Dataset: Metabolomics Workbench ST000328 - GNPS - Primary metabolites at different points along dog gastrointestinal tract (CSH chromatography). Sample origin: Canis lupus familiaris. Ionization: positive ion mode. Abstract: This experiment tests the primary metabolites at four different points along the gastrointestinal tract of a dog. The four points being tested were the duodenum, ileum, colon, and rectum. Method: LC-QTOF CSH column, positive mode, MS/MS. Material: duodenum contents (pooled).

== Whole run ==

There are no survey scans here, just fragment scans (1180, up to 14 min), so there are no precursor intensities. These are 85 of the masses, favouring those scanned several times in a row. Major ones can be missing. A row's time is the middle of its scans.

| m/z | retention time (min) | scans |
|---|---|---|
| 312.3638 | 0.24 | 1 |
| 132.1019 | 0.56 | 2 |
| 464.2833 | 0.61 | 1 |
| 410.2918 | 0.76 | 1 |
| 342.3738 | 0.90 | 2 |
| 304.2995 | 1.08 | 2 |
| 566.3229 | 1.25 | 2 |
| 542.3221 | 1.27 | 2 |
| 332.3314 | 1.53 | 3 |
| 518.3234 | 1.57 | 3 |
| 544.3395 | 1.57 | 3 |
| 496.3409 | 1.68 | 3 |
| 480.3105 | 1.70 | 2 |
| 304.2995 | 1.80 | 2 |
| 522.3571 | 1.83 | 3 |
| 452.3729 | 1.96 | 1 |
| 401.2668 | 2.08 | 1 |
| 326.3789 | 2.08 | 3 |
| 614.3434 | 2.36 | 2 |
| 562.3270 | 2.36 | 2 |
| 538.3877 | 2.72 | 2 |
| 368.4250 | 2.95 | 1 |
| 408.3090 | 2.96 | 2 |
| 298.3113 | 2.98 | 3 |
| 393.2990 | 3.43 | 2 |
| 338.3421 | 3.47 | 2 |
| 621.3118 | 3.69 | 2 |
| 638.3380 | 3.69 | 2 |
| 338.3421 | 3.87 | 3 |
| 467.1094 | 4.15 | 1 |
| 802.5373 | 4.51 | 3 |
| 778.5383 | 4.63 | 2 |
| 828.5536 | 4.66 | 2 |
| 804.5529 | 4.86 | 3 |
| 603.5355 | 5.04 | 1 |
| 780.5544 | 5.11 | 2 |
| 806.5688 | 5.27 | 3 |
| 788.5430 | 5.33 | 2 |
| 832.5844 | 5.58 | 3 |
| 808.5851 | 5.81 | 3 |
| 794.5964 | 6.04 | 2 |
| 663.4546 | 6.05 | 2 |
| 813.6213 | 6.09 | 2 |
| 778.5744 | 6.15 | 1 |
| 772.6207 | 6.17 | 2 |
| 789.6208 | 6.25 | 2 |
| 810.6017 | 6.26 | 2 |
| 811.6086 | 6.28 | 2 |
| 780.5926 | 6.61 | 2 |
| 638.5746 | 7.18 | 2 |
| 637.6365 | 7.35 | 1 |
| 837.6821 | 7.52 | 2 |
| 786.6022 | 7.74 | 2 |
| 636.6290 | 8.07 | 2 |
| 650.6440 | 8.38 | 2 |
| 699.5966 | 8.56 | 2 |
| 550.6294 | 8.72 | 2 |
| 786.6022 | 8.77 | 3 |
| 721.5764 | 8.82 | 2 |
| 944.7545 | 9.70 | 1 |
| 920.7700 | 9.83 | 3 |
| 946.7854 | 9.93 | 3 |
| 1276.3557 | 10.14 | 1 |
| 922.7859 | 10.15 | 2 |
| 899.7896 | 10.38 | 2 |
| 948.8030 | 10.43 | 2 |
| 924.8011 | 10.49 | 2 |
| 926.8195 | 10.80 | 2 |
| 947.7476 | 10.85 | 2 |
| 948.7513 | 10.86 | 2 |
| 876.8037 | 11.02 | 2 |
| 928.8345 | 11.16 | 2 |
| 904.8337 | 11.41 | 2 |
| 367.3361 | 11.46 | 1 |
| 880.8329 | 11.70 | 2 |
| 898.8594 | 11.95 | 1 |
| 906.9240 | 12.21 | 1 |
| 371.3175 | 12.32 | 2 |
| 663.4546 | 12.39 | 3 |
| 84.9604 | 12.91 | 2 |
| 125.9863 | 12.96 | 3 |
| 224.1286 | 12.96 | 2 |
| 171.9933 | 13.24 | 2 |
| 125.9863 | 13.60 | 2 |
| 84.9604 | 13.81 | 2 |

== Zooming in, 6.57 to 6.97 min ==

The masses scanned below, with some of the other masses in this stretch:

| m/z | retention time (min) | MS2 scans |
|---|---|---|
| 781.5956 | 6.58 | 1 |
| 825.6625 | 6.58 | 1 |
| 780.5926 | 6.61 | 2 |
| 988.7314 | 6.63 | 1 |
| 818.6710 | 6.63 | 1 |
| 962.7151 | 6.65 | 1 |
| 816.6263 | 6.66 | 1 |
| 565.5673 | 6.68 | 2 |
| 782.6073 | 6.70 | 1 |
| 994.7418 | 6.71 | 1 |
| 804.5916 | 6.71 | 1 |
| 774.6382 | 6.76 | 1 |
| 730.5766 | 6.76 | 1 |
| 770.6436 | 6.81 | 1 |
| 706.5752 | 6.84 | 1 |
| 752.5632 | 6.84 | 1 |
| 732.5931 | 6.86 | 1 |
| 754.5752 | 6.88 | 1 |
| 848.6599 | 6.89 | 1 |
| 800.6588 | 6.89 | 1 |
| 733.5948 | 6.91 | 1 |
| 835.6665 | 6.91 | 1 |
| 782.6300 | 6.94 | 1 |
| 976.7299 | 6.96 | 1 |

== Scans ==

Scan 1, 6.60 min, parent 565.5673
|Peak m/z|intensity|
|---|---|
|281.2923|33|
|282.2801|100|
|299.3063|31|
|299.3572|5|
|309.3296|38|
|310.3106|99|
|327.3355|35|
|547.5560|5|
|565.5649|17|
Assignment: [M+H]+ of C36H72N2O2; probably N-[2-(hexadecanoylamino)ethyl]octadecanamide, CCCCCCCCCCCCCCCCCC(=O)NCCNC(=O)CCCCCCCCCCCCCCC or a near isomer. Class: Fatty Acyls.
Fragment ions:
565.5649 = precursor
547.5560 = C36H71N2O+ loss of H2O
327.3355 = C20H43N2O+
310.3106 = C20H40NO+
299.3063 = C18H39N2O+
282.2801 = C18H36NO+

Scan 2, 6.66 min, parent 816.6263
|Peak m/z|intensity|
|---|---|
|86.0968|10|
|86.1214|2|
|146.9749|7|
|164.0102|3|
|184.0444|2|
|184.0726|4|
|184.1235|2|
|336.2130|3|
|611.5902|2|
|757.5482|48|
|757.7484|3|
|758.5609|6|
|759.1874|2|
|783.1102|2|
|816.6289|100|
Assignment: Mass differences fit C3H9N to 757.5482. Fragments with one fitting formula: 86.0968 C5H12N+. No formula scored well. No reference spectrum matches.

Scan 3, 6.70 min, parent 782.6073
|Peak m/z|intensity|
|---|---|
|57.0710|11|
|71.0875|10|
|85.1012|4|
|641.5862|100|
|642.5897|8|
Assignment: Composition C45H85NO7P+; not identified further. Class: Glycerophospholipids.
Fragment ions:
641.5862 = C43H77O3+
85.1012 = C6H13+

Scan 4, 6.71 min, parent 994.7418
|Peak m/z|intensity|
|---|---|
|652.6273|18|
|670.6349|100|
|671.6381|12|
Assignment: Ion C53H104NO15+, likely [M+H]+ of C53H103NO15; structure open. Class: Sphingolipids.
Candidates for C53H103NO15 [M+H]+, with the chance of each:
CCCCCCCCCCCCCCCCCCCCCC(O)C(=O)NC(COC1OC(COC2OC(CO)C(O)C(O)C2O)C(O)C(O)C1O)C(O)C(O)CCCCCCCCCCCCCC (0.10)
none of these (0.90)
Fragment ions:
670.6349 = C41H84NO5+
652.6273 = C41H82NO4+

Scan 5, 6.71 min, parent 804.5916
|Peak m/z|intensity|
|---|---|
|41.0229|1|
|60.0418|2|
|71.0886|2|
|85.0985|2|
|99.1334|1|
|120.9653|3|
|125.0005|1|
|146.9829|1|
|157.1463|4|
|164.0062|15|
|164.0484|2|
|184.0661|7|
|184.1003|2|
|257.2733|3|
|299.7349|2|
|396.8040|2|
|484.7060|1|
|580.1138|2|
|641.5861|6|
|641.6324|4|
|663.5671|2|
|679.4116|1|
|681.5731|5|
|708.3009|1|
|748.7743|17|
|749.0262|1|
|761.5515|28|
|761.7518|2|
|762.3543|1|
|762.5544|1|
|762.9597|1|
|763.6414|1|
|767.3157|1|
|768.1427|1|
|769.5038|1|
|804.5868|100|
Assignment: Composition C45H84NNaO7P+; not identified further. This ion alone may not settle the call.

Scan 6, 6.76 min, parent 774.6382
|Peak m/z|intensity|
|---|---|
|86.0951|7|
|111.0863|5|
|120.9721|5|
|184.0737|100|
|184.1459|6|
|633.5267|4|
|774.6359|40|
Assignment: Level 3: PC O-36:1 | C44H88NO7P | [M+H]+.
Fragment ions:
774.6359 = precursor
184.0737 = C5H15NO4P+

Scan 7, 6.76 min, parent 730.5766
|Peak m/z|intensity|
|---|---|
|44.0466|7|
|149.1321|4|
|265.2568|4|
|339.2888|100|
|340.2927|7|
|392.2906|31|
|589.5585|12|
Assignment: Tentatively the lipid PE O-36:2 (C41H80NO7P, [M+H]+).
Fragment ions:
589.5585 = C39H73O3+
392.2906 = C20H43NO4P+
339.2888 = C21H39O3+
149.1321 = C11H17+

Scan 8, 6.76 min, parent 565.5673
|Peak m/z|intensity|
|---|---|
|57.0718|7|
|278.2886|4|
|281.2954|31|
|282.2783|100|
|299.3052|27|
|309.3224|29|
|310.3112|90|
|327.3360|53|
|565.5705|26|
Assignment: [M+H]+ of C36H72N2O2; probably N-[2-(hexadecanoylamino)ethyl]octadecanamide, CCCCCCCCCCCCCCCCCC(=O)NCCNC(=O)CCCCCCCCCCCCCCC or a near isomer.
Fragment ions:
565.5705 = precursor
327.3360 = C20H43N2O+
310.3112 = C20H40NO+
299.3052 = C18H39N2O+
282.2783 = C18H36NO+
281.2954 = C18H37N2+

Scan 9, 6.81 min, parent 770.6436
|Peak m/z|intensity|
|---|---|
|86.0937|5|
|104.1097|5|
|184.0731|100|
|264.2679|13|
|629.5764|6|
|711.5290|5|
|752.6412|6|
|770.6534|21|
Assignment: Likely the lipid PC O-37:1 (C45H90NO7P, [M+H-H2O]+).
Fragment ions:
264.2679 = C18H34N+
184.0731 = C5H15NO4P+

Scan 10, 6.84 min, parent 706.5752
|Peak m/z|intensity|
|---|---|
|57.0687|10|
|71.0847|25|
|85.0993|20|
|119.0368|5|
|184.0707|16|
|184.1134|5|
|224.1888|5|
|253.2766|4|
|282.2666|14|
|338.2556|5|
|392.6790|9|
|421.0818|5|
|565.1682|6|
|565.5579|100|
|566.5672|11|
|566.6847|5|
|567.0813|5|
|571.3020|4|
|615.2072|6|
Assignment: Ion formula probably C39H81NO7P+. Class: Glycerophospholipids.
Fragment ions:
565.5579 = C37H73O3+
71.0847 = C5H11+

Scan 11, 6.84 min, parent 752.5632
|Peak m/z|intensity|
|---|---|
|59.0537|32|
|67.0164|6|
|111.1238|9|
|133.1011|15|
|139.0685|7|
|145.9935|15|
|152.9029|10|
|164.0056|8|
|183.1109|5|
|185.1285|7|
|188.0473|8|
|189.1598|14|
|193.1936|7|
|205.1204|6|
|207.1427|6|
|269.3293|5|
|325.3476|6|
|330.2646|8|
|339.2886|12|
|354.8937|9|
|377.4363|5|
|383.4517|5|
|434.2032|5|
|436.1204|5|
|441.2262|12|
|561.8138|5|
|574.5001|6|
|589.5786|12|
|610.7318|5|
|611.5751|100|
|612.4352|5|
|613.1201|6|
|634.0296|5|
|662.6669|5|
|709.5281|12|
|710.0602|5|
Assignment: Appears at about the same time as scan 7, and the two masses fit one molecule, C41H80NO7P, as [M+H]+ there and [M+Na]+ here. Tentatively the lipid PE O-36:2 (C41H80NO7P, [M+Na]+). This ion alone may not settle the call.
Fragment ions:
611.5751 = C40H76NaO2+
574.5001 = C40H64NO+
330.2646 = C18H36NO4+
325.3476 = C22H45O+
205.1204 = C11H18NaO2+
133.1011 = C10H13+
67.0164 = C2H4NaO+

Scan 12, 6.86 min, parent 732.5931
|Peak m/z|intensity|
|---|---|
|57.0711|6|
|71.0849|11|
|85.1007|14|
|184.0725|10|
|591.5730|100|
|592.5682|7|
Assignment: Composition C41H83NO7P+; not identified further. Class: Glycerophospholipids.
Fragment ions:
592.5682 = C38H74NO3+
591.5730 = C39H75O3+
184.0725 = C5H15NO4P+
85.1007 = C6H13+
71.0849 = C5H11+

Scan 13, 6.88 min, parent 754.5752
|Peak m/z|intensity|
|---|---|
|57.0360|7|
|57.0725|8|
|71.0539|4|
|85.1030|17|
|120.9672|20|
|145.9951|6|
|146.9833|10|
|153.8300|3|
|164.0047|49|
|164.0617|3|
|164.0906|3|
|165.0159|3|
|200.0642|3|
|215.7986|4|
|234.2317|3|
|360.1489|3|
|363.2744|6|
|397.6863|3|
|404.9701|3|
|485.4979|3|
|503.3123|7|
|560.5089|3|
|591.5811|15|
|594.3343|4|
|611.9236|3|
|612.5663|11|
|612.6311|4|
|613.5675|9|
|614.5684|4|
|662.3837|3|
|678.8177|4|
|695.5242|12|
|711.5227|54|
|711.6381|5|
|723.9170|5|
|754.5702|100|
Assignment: Composition C41H82NNaO7P+; not identified further. This ion alone may not settle the call.

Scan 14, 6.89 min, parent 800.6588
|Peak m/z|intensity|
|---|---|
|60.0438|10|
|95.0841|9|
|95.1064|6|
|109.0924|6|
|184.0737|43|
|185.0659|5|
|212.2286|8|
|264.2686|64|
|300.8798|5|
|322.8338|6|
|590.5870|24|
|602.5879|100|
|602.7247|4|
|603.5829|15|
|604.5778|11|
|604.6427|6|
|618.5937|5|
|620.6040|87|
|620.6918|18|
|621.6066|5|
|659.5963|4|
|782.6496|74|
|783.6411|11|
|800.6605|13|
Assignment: Mass differences fit H2O to 782.6496. Fragments with one fitting formula: 60.0438 C2H6NO+. No formula scored well. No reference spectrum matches.

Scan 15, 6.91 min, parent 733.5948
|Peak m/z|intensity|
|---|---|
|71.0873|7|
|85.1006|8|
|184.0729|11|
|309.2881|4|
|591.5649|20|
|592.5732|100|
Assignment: Ion formula probably C41H83NO7P+. Class: Glycerophospholipids. The selected precursor is its M+1 isotope peak.

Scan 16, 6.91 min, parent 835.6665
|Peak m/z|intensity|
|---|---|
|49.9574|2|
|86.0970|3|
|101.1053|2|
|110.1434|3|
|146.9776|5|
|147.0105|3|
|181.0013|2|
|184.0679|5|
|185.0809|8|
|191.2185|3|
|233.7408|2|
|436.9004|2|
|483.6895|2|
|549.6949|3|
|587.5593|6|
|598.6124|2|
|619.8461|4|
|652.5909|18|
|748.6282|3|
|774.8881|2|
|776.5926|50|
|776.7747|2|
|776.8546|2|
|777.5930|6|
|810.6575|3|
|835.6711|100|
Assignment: Ion C47H93N2NaO6P+, likely [M+Na]+ of C47H93N2O6P; structure open.
Fragment ions:
835.6711 = precursor
776.5926 = C44H84NNaO6P+ loss of C3H9N
598.6124 = C38H80NO3+
86.0970 = C5H12N+

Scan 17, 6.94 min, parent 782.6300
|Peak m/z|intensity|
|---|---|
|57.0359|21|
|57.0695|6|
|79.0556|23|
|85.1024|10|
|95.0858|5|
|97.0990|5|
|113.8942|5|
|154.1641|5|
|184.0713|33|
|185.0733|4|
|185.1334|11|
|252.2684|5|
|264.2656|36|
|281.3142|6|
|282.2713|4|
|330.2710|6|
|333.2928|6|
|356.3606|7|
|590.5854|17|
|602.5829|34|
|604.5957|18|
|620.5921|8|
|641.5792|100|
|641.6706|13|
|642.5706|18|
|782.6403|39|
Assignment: Fragments with one fitting formula: 95.0858 C7H11+, 57.0695 C4H9+. No formula scored well. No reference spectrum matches.

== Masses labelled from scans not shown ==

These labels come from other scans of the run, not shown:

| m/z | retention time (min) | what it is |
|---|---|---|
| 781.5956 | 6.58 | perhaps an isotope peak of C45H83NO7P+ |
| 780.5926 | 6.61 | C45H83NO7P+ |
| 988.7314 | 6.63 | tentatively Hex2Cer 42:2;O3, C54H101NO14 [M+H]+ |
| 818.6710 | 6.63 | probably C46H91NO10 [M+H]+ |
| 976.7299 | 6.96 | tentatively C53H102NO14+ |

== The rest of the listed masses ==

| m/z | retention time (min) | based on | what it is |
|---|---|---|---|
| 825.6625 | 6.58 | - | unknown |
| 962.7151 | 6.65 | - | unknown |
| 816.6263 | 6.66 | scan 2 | unknown |
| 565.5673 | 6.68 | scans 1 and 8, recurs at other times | likely N-[2-(hexadecanoylamino)ethyl]octadecanamide or an isomer, C36H72N2O2 [M+H]+, usually a lab contaminant (perhaps background, or a peak's tail) |
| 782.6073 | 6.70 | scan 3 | C45H85NO7P+ |
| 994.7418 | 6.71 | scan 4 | probably C53H103NO15 [M+H]+ |
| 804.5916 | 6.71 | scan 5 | probably C45H84NNaO7P+ |
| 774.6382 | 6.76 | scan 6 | PC O-36:1, C44H88NO7P [M+H]+ |
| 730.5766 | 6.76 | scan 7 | tentatively PE O-36:2, C41H80NO7P [M+H]+ |
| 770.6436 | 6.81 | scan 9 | likely PC O-37:1, C45H90NO7P [M+H-H2O]+ |
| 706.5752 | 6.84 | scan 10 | tentatively C39H81NO7P+ |
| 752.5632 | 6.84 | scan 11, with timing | probably [M+Na]+ of the molecule that gives 730.5766 (tentatively PE O-36:2) |
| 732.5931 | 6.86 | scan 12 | C41H83NO7P+ |
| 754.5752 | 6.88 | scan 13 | probably C41H82NNaO7P+ |
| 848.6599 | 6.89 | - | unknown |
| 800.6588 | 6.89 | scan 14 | unknown |
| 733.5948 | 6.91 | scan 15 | perhaps an isotope peak of C41H83NO7P+ |
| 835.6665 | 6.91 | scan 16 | probably C47H93N2O6P [M+Na]+ |
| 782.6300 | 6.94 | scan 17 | unknown |

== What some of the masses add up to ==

- At 6.76 min, 2 masses probably come from one molecule, tentatively PE O-36:2 (C41H80NO7P): 730.5766 [M+H]+ and 752.5632 [M+Na]+.